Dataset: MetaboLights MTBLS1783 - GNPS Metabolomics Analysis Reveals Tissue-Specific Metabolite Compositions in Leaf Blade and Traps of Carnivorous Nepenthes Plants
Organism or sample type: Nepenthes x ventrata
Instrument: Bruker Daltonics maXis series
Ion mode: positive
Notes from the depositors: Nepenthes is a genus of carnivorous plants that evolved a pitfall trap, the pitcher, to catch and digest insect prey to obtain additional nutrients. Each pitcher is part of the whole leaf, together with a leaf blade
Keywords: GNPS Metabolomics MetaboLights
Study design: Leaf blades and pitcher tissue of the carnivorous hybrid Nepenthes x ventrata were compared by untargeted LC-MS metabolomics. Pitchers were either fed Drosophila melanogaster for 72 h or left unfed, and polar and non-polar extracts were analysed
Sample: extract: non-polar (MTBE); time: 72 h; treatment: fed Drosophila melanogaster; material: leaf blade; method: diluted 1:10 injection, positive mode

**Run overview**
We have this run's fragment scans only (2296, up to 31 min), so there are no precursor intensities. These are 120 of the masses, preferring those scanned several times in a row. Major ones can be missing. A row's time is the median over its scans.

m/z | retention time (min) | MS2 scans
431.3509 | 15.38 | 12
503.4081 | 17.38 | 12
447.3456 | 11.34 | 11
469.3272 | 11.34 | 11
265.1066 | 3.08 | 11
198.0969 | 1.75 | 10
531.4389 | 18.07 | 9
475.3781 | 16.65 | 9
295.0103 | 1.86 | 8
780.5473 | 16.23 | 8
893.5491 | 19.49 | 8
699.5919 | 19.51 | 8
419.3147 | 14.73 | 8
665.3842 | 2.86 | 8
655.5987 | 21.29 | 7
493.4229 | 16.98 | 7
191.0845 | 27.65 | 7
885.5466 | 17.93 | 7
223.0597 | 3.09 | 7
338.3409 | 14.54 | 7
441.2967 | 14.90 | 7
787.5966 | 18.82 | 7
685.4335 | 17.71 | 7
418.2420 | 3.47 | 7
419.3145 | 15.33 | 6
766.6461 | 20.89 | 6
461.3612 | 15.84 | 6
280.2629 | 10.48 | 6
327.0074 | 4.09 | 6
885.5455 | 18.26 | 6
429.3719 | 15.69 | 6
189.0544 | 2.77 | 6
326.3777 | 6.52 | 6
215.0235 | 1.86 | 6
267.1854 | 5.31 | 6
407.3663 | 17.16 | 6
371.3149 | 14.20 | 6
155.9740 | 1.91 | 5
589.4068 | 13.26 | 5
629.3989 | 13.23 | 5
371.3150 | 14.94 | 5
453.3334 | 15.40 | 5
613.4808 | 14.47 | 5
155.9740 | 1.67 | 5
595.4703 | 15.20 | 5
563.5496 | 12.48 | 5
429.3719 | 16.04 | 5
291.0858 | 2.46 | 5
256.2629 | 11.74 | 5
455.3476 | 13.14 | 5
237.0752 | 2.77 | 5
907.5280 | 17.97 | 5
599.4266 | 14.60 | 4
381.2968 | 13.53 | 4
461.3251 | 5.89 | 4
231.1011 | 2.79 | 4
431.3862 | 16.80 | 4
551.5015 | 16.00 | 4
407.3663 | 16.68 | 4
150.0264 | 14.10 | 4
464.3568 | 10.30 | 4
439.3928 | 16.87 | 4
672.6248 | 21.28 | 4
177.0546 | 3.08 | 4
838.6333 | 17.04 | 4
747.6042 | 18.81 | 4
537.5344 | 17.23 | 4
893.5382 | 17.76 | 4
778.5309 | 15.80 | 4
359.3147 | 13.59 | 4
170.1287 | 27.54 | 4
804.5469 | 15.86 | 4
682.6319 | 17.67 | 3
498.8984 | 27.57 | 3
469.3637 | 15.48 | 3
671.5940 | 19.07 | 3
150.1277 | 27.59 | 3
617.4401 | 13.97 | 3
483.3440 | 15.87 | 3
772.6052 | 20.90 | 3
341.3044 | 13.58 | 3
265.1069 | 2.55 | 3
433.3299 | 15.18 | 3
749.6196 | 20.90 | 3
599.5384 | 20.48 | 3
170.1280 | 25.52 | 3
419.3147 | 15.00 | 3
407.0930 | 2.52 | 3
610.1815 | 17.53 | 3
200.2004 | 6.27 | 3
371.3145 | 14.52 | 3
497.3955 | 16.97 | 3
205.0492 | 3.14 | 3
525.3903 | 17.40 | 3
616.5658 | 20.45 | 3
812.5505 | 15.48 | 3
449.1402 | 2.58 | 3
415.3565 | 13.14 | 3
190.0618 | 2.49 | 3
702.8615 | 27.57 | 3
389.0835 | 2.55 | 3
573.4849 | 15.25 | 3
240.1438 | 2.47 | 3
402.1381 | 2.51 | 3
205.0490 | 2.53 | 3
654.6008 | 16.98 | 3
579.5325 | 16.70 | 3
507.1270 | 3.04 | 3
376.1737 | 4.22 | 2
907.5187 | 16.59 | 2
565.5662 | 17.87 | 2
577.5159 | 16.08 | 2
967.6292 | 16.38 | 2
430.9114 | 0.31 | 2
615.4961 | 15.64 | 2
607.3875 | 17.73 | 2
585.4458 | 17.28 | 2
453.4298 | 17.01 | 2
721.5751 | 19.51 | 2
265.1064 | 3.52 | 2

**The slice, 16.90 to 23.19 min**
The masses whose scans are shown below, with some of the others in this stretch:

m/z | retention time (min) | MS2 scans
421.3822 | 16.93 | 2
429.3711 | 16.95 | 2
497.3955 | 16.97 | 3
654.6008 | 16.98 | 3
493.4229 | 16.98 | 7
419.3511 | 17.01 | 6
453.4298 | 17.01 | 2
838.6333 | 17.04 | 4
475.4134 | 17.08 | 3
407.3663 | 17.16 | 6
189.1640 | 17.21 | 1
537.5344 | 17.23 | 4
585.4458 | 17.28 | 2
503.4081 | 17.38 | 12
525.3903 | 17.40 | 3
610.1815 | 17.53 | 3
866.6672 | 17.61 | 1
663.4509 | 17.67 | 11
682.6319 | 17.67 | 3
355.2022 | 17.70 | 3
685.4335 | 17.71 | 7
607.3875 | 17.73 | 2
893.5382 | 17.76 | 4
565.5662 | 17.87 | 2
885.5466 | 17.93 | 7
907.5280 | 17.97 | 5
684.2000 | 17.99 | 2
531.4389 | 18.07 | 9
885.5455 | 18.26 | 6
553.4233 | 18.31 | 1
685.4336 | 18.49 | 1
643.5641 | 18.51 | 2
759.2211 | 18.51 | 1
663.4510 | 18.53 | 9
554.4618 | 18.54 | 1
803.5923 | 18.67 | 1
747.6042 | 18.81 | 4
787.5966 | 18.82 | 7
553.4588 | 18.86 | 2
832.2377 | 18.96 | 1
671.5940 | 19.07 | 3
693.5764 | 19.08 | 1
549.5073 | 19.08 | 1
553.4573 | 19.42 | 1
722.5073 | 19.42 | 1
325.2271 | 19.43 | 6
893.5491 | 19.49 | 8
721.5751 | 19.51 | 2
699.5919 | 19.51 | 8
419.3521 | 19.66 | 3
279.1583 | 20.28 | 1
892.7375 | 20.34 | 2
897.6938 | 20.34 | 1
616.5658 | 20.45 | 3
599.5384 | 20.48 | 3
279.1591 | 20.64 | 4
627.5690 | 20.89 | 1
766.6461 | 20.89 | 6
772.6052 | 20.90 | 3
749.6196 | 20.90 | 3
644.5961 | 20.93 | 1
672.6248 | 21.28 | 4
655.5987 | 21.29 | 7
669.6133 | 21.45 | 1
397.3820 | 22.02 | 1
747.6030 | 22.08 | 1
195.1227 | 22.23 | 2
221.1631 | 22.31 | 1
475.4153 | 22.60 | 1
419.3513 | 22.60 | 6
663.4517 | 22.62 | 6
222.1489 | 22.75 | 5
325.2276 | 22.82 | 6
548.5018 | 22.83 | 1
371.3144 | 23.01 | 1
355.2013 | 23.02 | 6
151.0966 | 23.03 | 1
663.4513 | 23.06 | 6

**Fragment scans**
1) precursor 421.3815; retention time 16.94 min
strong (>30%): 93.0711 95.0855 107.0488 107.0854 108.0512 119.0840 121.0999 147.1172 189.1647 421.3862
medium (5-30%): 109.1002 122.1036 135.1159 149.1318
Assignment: Best ion formula, uncertain: C31H49+. This ion alone may not settle the call.

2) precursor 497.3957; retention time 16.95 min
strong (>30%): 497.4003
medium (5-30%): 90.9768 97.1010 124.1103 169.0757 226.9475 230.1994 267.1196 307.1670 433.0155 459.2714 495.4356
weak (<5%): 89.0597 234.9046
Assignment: Small ions: 97.1010 C7H13+, 89.0597 C4H9O2+. No formula scored well. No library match.

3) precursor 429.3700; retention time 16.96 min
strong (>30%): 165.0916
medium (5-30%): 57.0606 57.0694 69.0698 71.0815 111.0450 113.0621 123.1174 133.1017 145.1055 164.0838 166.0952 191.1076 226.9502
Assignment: Composition C29H49O2+; not identified further. (p = 0.90).
Assigned peaks: 57.0694 C4H9+; 69.0698 C5H9+; 123.1174 C9H15+; 133.1017 C10H13+; 164.0838 C10H12O2+•; 165.0916 C10H13O2+; 191.1076 C12H15O2+

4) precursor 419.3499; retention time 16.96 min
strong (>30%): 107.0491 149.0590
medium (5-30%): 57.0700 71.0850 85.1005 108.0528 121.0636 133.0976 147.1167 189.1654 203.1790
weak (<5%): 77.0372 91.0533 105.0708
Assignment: C27H47O3+; most likely C27H46O3 as [M+H]+. No structure assigned. (p = 0.93). Likely class: Fatty Acyls.
Chance of each structure for C27H46O3 [M+H]+: octadecyl 3-(4-hydroxyphenyl)propanoate, CCCCCCCCCCCCCCCCCCOC(=O)CCc1ccc(O)cc1: 0.29; none of these: 0.71
Assigned peaks: 57.0700 C4H9+; 71.0850 C5H11+; 85.1005 C6H13+; 91.0533 C7H7+; 105.0708 C8H9+; 107.0491 C7H7O+; 121.0636 C8H9O+; 147.1167 C11H15+; 149.0590 C9H9O2+; 203.1790 C15H23+

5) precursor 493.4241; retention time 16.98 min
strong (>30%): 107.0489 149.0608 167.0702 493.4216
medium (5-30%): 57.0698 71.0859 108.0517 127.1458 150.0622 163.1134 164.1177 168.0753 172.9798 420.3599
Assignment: Composition C31H57O4+; not identified further. This ion alone may not settle the call. (p = 0.97).
Assigned peaks: 57.0698 C4H9+; 71.0859 C5H11+; 107.0489 C7H7O+; 167.0702 C9H11O3+; 493.4216 precursor

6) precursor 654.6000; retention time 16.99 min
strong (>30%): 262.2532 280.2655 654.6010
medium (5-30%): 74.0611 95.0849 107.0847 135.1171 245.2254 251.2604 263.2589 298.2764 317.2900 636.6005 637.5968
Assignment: A weak lead: Cer 40:1;O4, C40H79NO5, [M+H]+.

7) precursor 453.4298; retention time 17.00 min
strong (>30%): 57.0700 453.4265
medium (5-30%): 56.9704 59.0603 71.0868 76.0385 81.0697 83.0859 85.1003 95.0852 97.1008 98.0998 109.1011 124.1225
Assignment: Best ion formula, uncertain: C29H57O3+. (p = 0.58).
Assigned peaks: 57.0700 C4H9+; 81.0697 C6H9+; 83.0859 C6H11+; 85.1003 C6H13+; 95.0852 C7H11+; 97.1008 C7H13+; 109.1011 C8H13+; 453.4265 precursor

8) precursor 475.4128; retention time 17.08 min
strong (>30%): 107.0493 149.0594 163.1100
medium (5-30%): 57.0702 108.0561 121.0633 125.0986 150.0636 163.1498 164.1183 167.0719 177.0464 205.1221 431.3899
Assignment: [M+H]+ of C31H54O3; a weak lead is octadecyl 3-(3-tert-butyl-4-hydroxyphenyl)propanoate, CCCCCCCCCCCCCCCCCCOC(=O)CCc1ccc(O)c(C(C)(C)C)c1 or something close to it. (p = 0.52). Likely class: Fatty Acyls.
Chance of each structure for C31H54O3 [M+H]+: octadecyl 3-(3-tert-butyl-4-hydroxyphenyl)propanoate, CCCCCCCCCCCCCCCCCCOC(=O)CCc1ccc(O)c(C(C)(C)C)c1: 0.40; tetradecyl 3-(3,5-ditert-butyl-4-hydroxyphenyl)propanoate, CCCCCCCCCCCCCCOC(=O)CCc1cc(C(C)(C)C)c(O)c(C(C)(C)C)c1: 0.04; none of these: 0.56
Assigned peaks: 57.0702 C4H9+; 107.0493 C7H7O+; 149.0594 C9H9O2+; 205.1221 C13H17O2+; 431.3899 C29H51O2+ loss of C2H4O

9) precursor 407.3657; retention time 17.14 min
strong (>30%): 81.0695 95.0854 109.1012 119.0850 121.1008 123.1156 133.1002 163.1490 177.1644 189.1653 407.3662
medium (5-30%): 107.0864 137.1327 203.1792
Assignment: Composition C30H47+; not identified further. (p = 0.97).
Assigned peaks: 81.0695 C6H9+; 95.0854 C7H11+; 107.0864 C8H11+; 109.1012 C8H13+; 119.0850 C9H11+; 121.1008 C9H13+; 123.1156 C9H15+; 133.1002 C10H13+; 137.1327 C10H17+; 177.1644 C13H21+; 203.1792 C15H23+; 407.3662 precursor

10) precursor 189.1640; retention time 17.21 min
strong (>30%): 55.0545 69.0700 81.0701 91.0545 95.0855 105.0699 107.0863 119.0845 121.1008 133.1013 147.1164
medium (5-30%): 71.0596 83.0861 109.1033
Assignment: Best ion formula, uncertain: C14H21+. The call may need more than this one scan. (p = 0.83).
Assigned peaks: 55.0545 C4H7+; 69.0700 C5H9+; 81.0701 C6H9+; 83.0861 C6H11+; 91.0545 C7H7+ loss of C7H14; 95.0855 C7H11+ loss of C7H10; 105.0699 C8H9+ loss of C6H12; 107.0863 C8H11+ loss of C6H10; 119.0845 C9H11+ loss of C5H10; 121.1008 C9H13+ loss of C5H8; 133.1013 C10H13+ loss of C4H8; 147.1164 C11H15+ loss of C3H6

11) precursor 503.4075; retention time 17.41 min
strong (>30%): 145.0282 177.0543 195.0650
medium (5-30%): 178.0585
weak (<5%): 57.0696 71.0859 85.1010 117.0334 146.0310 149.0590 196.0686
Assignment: Composition C32H55O4+; not identified further. (p = 0.96). Likely class: Cinnamic acids and derivatives.
Assigned peaks: 117.0334 C8H5O+; 145.0282 C9H5O2+; 149.0590 C9H9O2+; 177.0543 C10H9O3+; 195.0650 C10H11O4+

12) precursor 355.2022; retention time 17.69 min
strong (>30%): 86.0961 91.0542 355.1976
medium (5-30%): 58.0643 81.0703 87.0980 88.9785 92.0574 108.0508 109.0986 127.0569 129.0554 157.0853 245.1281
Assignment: Small ions: 91.0542 C7H7+, 86.0961 C5H12N+, 81.0703 C6H9+, 58.0643 C3H8N+. Tentative formulas, best first: C21H27N2O3+, score 0.27. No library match.

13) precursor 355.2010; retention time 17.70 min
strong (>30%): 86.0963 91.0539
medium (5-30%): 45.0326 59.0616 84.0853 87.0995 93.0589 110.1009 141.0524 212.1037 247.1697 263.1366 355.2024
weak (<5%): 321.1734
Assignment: Small ions: 91.0539 C7H7+, 86.0963 C5H12N+, 45.0326 C2H5O+. No formula scored well. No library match.

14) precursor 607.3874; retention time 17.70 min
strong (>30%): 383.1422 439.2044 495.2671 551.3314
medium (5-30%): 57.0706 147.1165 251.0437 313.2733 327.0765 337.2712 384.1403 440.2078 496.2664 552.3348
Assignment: Tentatively (2-tert-butylphenyl) bis(2,4-ditert-butylphenyl) phosphate, CC(C)(C)c1ccc(OP(=O)(Oc2ccccc2C(C)(C)C)Oc2ccc(C(C)(C)C)cc2C(C)(C)C)c(C(C)(C)C)c1 (C38H55O4P, [M+H]+). (p = 0.68).
Chance of each structure for C38H55O4P [M+H]+: (2-tert-butylphenyl) bis(2,4-ditert-butylphenyl) phosphate, CC(C)(C)c1ccc(OP(=O)(Oc2ccccc2C(C)(C)C)Oc2ccc(C(C)(C)C)cc2C(C)(C)C)c(C(C)(C)C)c1: 0.68; none of these: 0.32
Assigned peaks: 57.0706 C4H9+; 147.1165 C11H15+; 327.0765 C18H16O4P+; 383.1422 C22H24O4P+; 439.2044 C26H32O4P+; 495.2671 C30H40O4P+

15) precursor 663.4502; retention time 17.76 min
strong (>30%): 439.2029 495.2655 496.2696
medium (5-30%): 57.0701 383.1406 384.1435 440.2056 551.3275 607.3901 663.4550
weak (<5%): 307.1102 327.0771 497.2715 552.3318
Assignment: Neutral formula C42H63O4P ([M+H]+); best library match Tris(2,4-di-tert-butylphenyl)phosphate, SMILES CC(C)(C)c1ccc(OP(=O)(Oc2ccc(C(C)(C)C)cc2C(C)(C)C)Oc2ccc(C(C)(C)C)cc2C(C)(C)C)c(C(C)(C)C)c1. Compound class: Organic acids and derivatives > Organic phosphoric acids and derivatives.
Assigned peaks: 327.0771 C18H16O4P+; 383.1406 C22H24O4P+; 439.2029 C26H32O4P+; 495.2655 C30H40O4P+; 551.3275 C34H48O4P+; 607.3901 C38H56O4P+ loss of C4H8; 663.4550 precursor

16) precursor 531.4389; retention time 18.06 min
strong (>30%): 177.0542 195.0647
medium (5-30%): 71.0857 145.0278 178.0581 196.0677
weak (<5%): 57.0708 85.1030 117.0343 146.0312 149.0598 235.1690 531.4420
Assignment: Composition C34H59O4+; not identified further. (p = 0.99). Likely class: Cinnamic acids and derivatives.
Assigned peaks: 57.0708 C4H9+; 71.0857 C5H11+; 145.0278 C9H5O2+; 177.0542 C10H9O3+; 195.0647 C10H11O4+; 531.4420 precursor

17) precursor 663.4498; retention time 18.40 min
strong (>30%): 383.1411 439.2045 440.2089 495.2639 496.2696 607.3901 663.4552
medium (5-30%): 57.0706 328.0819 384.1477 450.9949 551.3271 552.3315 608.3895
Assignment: C42H63O4P, [M+H]+: Tris(2,4-di-tert-butylphenyl)phosphate or an isomer (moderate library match). CC(C)(C)c1ccc(OP(=O)(Oc2ccc(C(C)(C)C)cc2C(C)(C)C)Oc2ccc(C(C)(C)C)cc2C(C)(C)C)c(C(C)(C)C)c1. (Organic acids and derivatives > Organic phosphoric acids and derivatives).
Assigned peaks: 383.1411 C22H24O4P+; 384.1477 C22H25O4P+•; 439.2045 C26H32O4P+; 495.2639 C30H40O4P+; 551.3271 C34H48O4P+; 552.3315 C34H49O4P+•; 607.3901 C38H56O4P+ loss of C4H8; 663.4552 precursor

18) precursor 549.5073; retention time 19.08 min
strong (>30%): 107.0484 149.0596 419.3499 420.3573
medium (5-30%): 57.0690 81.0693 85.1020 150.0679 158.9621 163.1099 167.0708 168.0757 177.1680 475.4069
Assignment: Small ions: 85.1020 C6H13+, 81.0693 C6H9+, 57.0690 C4H9+. No formula scored well. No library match.

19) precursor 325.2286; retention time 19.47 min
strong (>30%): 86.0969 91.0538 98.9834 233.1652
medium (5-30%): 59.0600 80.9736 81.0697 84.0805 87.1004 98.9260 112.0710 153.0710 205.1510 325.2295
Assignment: [M]+ of C21H29N2O, probably Denatonium, CC[N+](CC)(CC(=O)Nc1c(C)cccc1C)Cc1ccccc1. (p = 0.84). Likely class: Carboxylic acids and derivatives.
Chance of each structure for C21H29N2O [M]+: Denatonium, CC[N+](CC)(CC(=O)Nc1c(C)cccc1C)Cc1ccccc1: 0.84; none of these: 0.16
Assigned peaks: 59.0600 C2H7N2+; 81.0697 C6H9+; 84.0805 C5H10N+; 86.0969 C5H12N+; 91.0538 C7H7+ benzyl/tropylium; 233.1652 C14H21N2O+ loss of C7H8; 325.2295 precursor

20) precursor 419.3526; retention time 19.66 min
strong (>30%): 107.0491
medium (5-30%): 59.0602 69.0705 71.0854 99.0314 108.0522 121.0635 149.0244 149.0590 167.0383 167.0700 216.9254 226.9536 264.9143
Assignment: C27H47O3+; most likely C27H46O3 as [M+H]+. No structure assigned. (p = 0.95). Likely class: Fatty Acyls.
Chance of each structure for C27H46O3 [M+H]+: octadecyl 3-(4-hydroxyphenyl)propanoate, CCCCCCCCCCCCCCCCCCOC(=O)CCc1ccc(O)cc1: 0.16; none of these: 0.84
Assigned peaks: 69.0705 C5H9+; 71.0854 C5H11+; 107.0491 C7H7O+; 121.0635 C8H9O+; 149.0590 C9H9O2+; 167.0700 C9H11O3+

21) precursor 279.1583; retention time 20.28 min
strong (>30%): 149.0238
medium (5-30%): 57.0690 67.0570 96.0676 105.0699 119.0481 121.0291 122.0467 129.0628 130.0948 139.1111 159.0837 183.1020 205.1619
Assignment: C16H23O4+; most likely C16H22O4 as [M+H]+. No structure assigned. (p = 0.90). Likely class: Benzene and substituted derivatives.
Chance of each structure for C16H22O4 [M+H]+: Dibutyl phthalate, CCCCOC(=O)c1ccccc1C(=O)OCCCC: 0.26; Octyl hydrogen phthalate, CCCCCCCCOC(=O)c1ccccc1C(=O)O: 0.07; Diisobutyl phthalate, CC(C)COC(=O)c1ccccc1C(=O)OCC(C)C: 0.06; O=C1CCC2(CC1)OOC1(O2)C2CC3CC(C2)CC1C3: 0.04; Butyl isobutyl phthalate, CCCCOC(=O)c1ccccc1C(=O)OCC(C)C: 0.04; none of these: 0.53
Assigned peaks: 57.0690 C4H9+; 105.0699 C8H9+; 119.0481 C8H7O+; 121.0291 C7H5O2+; 139.1111 C9H15O+; 149.0238 C8H5O3+; 183.1020 C10H15O3+ loss of C6H8O

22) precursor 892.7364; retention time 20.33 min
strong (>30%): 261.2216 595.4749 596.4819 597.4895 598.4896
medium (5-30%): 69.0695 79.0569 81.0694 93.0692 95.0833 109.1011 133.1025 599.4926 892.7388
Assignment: triacylglycerol; TG 54:8; C57H94O6; [M+NH4]+.
Assigned peaks: 69.0695 C5H9+; 81.0694 C6H9+; 93.0692 C7H9+; 109.1011 C8H13+; 261.2216 C18H29O+; 595.4749 C39H63O4+; 596.4819 C39H64O4+•; 597.4895 C39H65O4+; 892.7388 precursor

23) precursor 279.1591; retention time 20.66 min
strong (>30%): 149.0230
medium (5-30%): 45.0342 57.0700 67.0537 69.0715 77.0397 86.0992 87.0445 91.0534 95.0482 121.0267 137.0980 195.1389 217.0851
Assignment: C16H23O4+; most likely C16H22O4 as [M+H]+. No structure assigned. (p = 1.00).
Chance of each structure for C16H22O4 [M+H]+: Dibutyl phthalate, CCCCOC(=O)c1ccccc1C(=O)OCCCC: 0.22; Diisobutyl phthalate, CC(C)COC(=O)c1ccccc1C(=O)OCC(C)C: 0.06; O=C1CCC2(CC1)OOC1(O2)C2CC3CC(C2)CC1C3: 0.06; CC(=O)OCc1c(C)c(C)c(C)c(C)c1COC(C)=O: 0.05; Di-tert-butyl phthalate, CC(C)(C)OC(=O)c1ccccc1C(=O)OC(C)(C)C: 0.04; none of these: 0.57
Assigned peaks: 45.0342 C2H5O+; 57.0700 C4H9+; 67.0537 C5H7+; 87.0445 C4H7O2+; 91.0534 C7H7+; 95.0482 C6H7O+; 149.0230 C8H5O3+; 195.1389 C12H19O2+ loss of C4H4O2; 217.0851 C13H13O3+

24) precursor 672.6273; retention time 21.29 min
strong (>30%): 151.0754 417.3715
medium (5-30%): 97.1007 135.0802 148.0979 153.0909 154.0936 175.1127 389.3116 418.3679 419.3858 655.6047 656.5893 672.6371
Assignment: Best ion formula, uncertain: C44H82NO3+. (p = 0.80).
Chance of each structure for C44H78O3 [M+NH4]+: CCCCCCCCCCCCCCCC(=O)Oc1cc2c(c(C)c1C)OC(C)C(CCCC(C)CCCC(C)CCCC(C)C)C2: 0.14; CCCCCCCCCCCCCCCC(=O)Oc1cc2c(c(C)c1C)OC(C)(CCCC(C)CCCC(C)CCCC(C)C)CC2: 0.13; docosa-2,4-dienoyl docosa-2,4-dienoate, CCCCCCCCCCCCCCCCCC=CC=CC(=O)OC(=O)C=CC=CCCCCCCCCCCCCCCCCC: 0.03; none of these: 0.70
Assigned peaks: 97.1007 C7H13+; 135.0802 C9H11O+; 151.0754 C9H11O2+; 153.0909 C9H13O2+; 417.3715 C28H49O2+; 418.3679 C27H48NO2+; 419.3858 C28H51O2+; 655.6047 C44H79O3+ loss of NH3

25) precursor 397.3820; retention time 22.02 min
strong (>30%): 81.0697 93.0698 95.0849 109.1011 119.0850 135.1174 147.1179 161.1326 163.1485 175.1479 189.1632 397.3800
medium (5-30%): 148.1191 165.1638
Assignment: Composition C29H49+; not identified further. (p = 0.99). Likely class: Steroids and steroid derivatives.
Chance of each structure for C29H52O2 [M+H-2H2O]+: CCC(CCC(C)C1CCC2C3CCC4CC(O)CCC4(C)C3CC(O)C12C)C(C)C: 0.06; Stigmastane-3,6-diol, CCC(CCC(C)C1CCC2C3CC(O)C4CC(O)CCC4(C)C3CCC12C)C(C)C: 0.05; none of these: 0.89
Assigned peaks: 81.0697 C6H9+; 93.0698 C7H9+; 95.0849 C7H11+; 109.1011 C8H13+; 119.0850 C9H11+; 135.1174 C10H15+; 161.1326 C12H17+; 163.1485 C12H19+; 165.1638 C12H21+; 175.1479 C13H19+; 189.1632 C14H21+; 397.3800 precursor

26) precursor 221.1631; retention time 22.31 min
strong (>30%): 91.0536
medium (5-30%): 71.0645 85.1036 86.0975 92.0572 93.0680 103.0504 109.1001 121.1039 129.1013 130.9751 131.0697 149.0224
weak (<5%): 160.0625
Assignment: Best ion formula, uncertain: C13H21N2O+. A better scan would help confirm this. (p = 0.84).
Assigned peaks: 91.0536 C7H7+; 109.1001 C8H13+; 129.1013 C6H13N2O+ loss of C7H8

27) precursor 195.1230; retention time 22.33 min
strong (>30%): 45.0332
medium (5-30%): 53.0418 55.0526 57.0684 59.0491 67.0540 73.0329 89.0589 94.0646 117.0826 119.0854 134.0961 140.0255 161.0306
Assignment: C8H19O5+; most likely C8H18O5 as [M+H]+. No structure assigned. A better scan would help confirm this. (p = 0.72).
Assigned peaks: 45.0332 C2H5O+; 59.0491 C3H7O+; 67.0540 C5H7+; 89.0589 C4H9O2+

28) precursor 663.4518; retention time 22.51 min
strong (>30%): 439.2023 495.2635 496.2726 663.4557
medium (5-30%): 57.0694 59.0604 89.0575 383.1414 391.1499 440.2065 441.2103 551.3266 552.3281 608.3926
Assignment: C42H64O4P+; most likely C42H63O4P as [M+H]+. No structure assigned. (p = 0.82). Likely class: Organic phosphoric acids and derivatives.
Chance of each structure for C42H63O4P [M+H]+: Tris(2,4-di-tert-butylphenyl)phosphate, CC(C)(C)c1ccc(OP(=O)(Oc2ccc(C(C)(C)C)cc2C(C)(C)C)Oc2ccc(C(C)(C)C)cc2C(C)(C)C)c(C(C)(C)C)c1: 0.43; tris(2,6-ditert-butylphenyl) phosphate, CC(C)(C)c1cccc(C(C)(C)C)c1OP(=O)(Oc1c(C(C)(C)C)cccc1C(C)(C)C)Oc1c(C(C)(C)C)cccc1C(C)(C)C: 0.12; tris(2,5-ditert-butylphenyl) phosphate, CC(C)(C)c1ccc(C(C)(C)C)c(OP(=O)(Oc2cc(C(C)(C)C)ccc2C(C)(C)C)Oc2cc(C(C)(C)C)ccc2C(C)(C)C)c1: 0.05; tris(2,3-ditert-butylphenyl) phosphate, CC(C)(C)c1cccc(OP(=O)(Oc2cccc(C(C)(C)C)c2C(C)(C)C)Oc2cccc(C(C)(C)C)c2C(C)(C)C)c1C(C)(C)C: 0.04; none of these: 0.36
Assigned peaks: 57.0694 C4H9+; 383.1414 C22H24O4P+; 439.2023 C26H32O4P+; 495.2635 C30H40O4P+; 496.2726 C30H41O4P+•; 551.3266 C34H48O4P+; 663.4557 precursor

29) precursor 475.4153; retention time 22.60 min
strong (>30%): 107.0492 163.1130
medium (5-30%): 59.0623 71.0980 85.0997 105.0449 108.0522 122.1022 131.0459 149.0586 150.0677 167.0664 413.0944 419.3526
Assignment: Best ion formula, uncertain: C31H55O3+. (p = 0.65). Likely class: Fatty Acyls.
Chance of each structure for C31H54O3 [M+H]+: octadecyl 3-(3-tert-butyl-4-hydroxyphenyl)propanoate, CCCCCCCCCCCCCCCCCCOC(=O)CCc1ccc(O)c(C(C)(C)C)c1: 0.38; none of these: 0.62
Assigned peaks: 107.0492 C7H7O+; 149.0586 C9H9O2+; 150.0677 C9H10O2+•; 419.3526 C27H47O3+ loss of C4H8

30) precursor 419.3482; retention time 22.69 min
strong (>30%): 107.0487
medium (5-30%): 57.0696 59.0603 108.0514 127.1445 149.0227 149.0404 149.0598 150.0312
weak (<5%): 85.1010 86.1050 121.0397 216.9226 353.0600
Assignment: C27H47O3+; most likely C27H46O3 as [M+H]+. No structure assigned. (p = 0.95).
Chance of each structure for C27H46O3 [M+H]+: octadecyl 3-(4-hydroxyphenyl)propanoate, CCCCCCCCCCCCCCCCCCOC(=O)CCc1ccc(O)cc1: 0.34; 3-(4-octadecoxyphenyl)propanoic acid, CCCCCCCCCCCCCCCCCCOc1ccc(CCC(=O)O)cc1: 0.04; none of these: 0.62
Assigned peaks: 57.0696 C4H9+; 85.1010 C6H13+; 107.0487 C7H7O+; 149.0598 C9H9O2+

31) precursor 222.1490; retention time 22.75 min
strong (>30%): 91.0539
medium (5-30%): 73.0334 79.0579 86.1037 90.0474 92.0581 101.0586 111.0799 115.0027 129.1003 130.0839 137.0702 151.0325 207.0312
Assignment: Best ion formula, uncertain: C13H20NO2+. (p = 0.83).
Assigned peaks: 91.0539 C7H7+; 101.0586 C5H9O2+; 111.0799 C7H11O+

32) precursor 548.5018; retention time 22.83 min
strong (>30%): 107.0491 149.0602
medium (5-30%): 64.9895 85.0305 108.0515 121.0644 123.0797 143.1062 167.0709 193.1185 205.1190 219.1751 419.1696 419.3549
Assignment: Best ion formula, uncertain: C35H66NO3+. (p = 0.82).
Chance of each structure for C35H62O3 [M+NH4]+: Irganox 1076, CCCCCCCCCCCCCCCCCCOC(=O)CCc1cc(C(C)(C)C)c(O)c(C(C)(C)C)c1: 0.18; hexacosyl 3-(4-hydroxyphenyl)propanoate, CCCCCCCCCCCCCCCCCCCCCCCCCCOC(=O)CCc1ccc(O)cc1: 0.07; 3-(4-hydroxyphenyl)propyl hexacosanoate, CCCCCCCCCCCCCCCCCCCCCCCCCC(=O)OCCCc1ccc(O)cc1: 0.04; none of these: 0.71
Assigned peaks: 107.0491 C7H7O+; 121.0644 C8H9O+; 123.0797 C8H11O+; 143.1062 C8H15O2+; 149.0602 C9H9O2+; 167.0709 C9H11O3+; 219.1751 C15H23O+

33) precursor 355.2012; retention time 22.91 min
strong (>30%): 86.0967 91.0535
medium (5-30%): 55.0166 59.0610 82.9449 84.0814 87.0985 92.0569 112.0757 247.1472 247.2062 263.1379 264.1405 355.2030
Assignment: Composition C21H27N2O3+; not identified further. A better scan would help confirm this. (p = 0.93).
Assigned peaks: 55.0166 C3H3O+; 59.0610 C2H7N2+; 84.0814 C5H10N+; 86.0967 C5H12N+; 91.0535 C7H7+; 112.0757 C6H10NO+; 247.1472 C19H19+; 263.1379 C14H19N2O3+ loss of C7H8; 355.2030 precursor

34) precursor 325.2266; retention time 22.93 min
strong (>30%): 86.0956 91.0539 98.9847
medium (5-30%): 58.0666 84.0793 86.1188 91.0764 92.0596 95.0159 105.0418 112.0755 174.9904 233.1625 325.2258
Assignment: Composition C21H29N2O+; not identified further. A better scan would help confirm this. (p = 0.97).
Assigned peaks: 86.0956 C5H12N+; 91.0539 C7H7+; 112.0755 C6H10NO+; 325.2258 precursor

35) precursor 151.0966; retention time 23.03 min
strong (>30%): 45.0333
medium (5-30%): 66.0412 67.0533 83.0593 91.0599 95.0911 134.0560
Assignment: C6H15O4+; most likely C6H14O4 as [M+H]+. No structure assigned. A better scan would help confirm this. (p = 0.72).
Chance of each structure for C6H14O4 [M+H]+: Triethylene glycol, OCCOCCOCCO: 0.22; none of these: 0.78
Assigned peaks: 45.0333 C2H5O+; 67.0533 C5H7+

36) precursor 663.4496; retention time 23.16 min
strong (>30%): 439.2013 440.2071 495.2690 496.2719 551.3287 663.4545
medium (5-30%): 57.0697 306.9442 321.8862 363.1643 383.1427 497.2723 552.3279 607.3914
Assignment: Composition C42H64O4P+; not identified further. (p = 0.99). Likely class: Organic phosphoric acids and derivatives.
Assigned peaks: 57.0697 C4H9+; 439.2013 C26H32O4P+; 496.2719 C30H41O4P+•; 551.3287 C34H48O4P+; 607.3914 C38H56O4P+ loss of C4H8; 663.4545 precursor

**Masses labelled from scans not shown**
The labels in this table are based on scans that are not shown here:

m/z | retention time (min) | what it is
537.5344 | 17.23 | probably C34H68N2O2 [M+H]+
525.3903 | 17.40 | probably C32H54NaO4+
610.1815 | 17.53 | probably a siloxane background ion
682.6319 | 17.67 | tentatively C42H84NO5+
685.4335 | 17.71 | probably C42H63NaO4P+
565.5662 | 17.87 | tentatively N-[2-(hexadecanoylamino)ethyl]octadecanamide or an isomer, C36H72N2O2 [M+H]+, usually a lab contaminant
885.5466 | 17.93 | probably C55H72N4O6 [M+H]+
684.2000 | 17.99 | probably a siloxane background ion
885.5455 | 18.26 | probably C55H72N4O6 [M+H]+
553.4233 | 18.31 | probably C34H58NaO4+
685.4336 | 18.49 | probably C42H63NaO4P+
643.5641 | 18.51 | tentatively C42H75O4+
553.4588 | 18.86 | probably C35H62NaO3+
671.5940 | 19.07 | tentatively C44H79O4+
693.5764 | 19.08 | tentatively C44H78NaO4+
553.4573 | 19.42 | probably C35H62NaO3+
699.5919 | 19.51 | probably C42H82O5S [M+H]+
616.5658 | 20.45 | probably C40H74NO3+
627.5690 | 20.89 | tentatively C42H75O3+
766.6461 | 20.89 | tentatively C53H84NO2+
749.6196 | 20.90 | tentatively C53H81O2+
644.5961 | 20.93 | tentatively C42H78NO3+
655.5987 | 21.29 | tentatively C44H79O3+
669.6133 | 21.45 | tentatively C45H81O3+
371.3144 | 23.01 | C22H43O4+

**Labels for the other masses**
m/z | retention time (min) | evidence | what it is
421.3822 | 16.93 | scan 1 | tentatively C31H49+
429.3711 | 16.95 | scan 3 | C29H49O2+
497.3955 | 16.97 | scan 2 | no label
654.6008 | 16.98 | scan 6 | tentatively Cer 40:1;O4, C40H79NO5 [M+H]+
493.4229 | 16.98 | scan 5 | probably C31H57O4+
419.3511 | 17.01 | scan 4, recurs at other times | probably C27H46O3 [M+H]+ (perhaps background, or a peak's tail)
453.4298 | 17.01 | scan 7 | tentatively C29H57O3+
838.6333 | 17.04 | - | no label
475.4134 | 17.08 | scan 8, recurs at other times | tentatively octadecyl 3-(3-tert-butyl-4-hydroxyphenyl)propanoate or an isomer, C31H54O3 [M+H]+, usually a lab contaminant (perhaps background, or a peak's tail)
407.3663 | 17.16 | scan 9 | C30H47+
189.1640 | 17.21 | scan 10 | tentatively C14H21+
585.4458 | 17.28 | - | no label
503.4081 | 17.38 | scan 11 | C32H55O4+
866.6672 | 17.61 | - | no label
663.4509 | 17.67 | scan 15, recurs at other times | putatively Tris(2,4-di-tert-butylphenyl)phosphate, C42H63O4P [M+H]+, usually a lab contaminant (perhaps background, or a peak's tail)
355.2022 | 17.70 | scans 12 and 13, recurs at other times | no label (perhaps background, or a peak's tail)
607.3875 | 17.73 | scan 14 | tentatively (2-tert-butylphenyl) bis(2,4-ditert-butylphenyl) phosphate, C38H55O4P [M+H]+, usually a lab contaminant
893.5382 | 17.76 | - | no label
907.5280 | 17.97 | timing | probably [M+Na]+ of the molecule that gives 885.5466 (C55H72N4O6)
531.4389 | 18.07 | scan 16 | C34H59O4+
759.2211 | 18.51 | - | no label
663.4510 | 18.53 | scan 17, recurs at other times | tentatively Tris(2,4-di-tert-butylphenyl)phosphate or an isomer, C42H63O4P [M+H]+, usually a lab contaminant (perhaps background, or a peak's tail)
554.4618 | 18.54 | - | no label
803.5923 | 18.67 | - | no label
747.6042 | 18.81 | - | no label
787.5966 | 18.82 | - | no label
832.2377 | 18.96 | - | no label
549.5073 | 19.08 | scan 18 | no label
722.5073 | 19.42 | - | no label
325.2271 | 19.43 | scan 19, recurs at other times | likely Denatonium, C21H29N2O [M]+, usually a lab contaminant (perhaps background, or a peak's tail)
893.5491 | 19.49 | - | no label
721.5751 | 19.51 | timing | probably [M+Na]+ of the molecule that gives 699.5919 (C42H82O5S)
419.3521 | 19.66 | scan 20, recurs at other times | probably C27H46O3 [M+H]+ (perhaps background, or a peak's tail)
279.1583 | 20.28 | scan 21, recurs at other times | probably C16H22O4 [M+H]+ (perhaps background, or a peak's tail)
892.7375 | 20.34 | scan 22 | TG 54:8, C57H94O6 [M+NH4]+
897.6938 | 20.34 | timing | probably [M+Na]+ of the molecule that gives 892.7375 (TG 54:8)
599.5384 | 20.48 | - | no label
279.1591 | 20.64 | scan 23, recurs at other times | probably C16H22O4 [M+H]+ (perhaps background, or a peak's tail)
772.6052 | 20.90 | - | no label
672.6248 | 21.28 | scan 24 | tentatively C44H82NO3+
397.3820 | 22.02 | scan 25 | C29H49+
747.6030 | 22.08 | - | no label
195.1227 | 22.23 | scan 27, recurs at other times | probably C8H18O5 [M+H]+ (perhaps background, or a peak's tail)
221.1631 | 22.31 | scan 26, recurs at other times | tentatively C13H21N2O+ (perhaps background, or a peak's tail)
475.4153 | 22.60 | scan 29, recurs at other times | tentatively C31H55O3+ (perhaps background, or a peak's tail)
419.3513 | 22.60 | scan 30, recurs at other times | probably C27H46O3 [M+H]+ (perhaps background, or a peak's tail)
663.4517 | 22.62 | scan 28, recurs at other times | probably C42H63O4P [M+H]+ (perhaps background, or a peak's tail)
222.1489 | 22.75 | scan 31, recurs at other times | tentatively C13H20NO2+ (perhaps background, or a peak's tail)
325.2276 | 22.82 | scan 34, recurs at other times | probably C21H29N2O+ (perhaps background, or a peak's tail)
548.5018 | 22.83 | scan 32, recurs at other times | tentatively C35H66NO3+ (perhaps background, or a peak's tail)
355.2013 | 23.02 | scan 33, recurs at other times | probably C21H27N2O3+ (perhaps background, or a peak's tail)
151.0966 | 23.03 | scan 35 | probably C6H14O4 [M+H]+
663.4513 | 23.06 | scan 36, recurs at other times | C42H64O4P+ (perhaps background, or a peak's tail)

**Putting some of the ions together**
- At 17.93 min, 2 masses probably come from one molecule, C55H72N4O6: 885.5466 [M+H]+ and 907.5280 [M+Na]+.
- At 19.51 min, 2 masses probably come from one molecule, C42H82O5S: 699.5919 [M+H]+ and 721.5751 [M+Na]+.
- At 20.34 min, 2 masses probably come from one molecule, TG 54:8 (C57H94O6): 892.7375 [M+NH4]+ and 897.6938 [M+Na]+.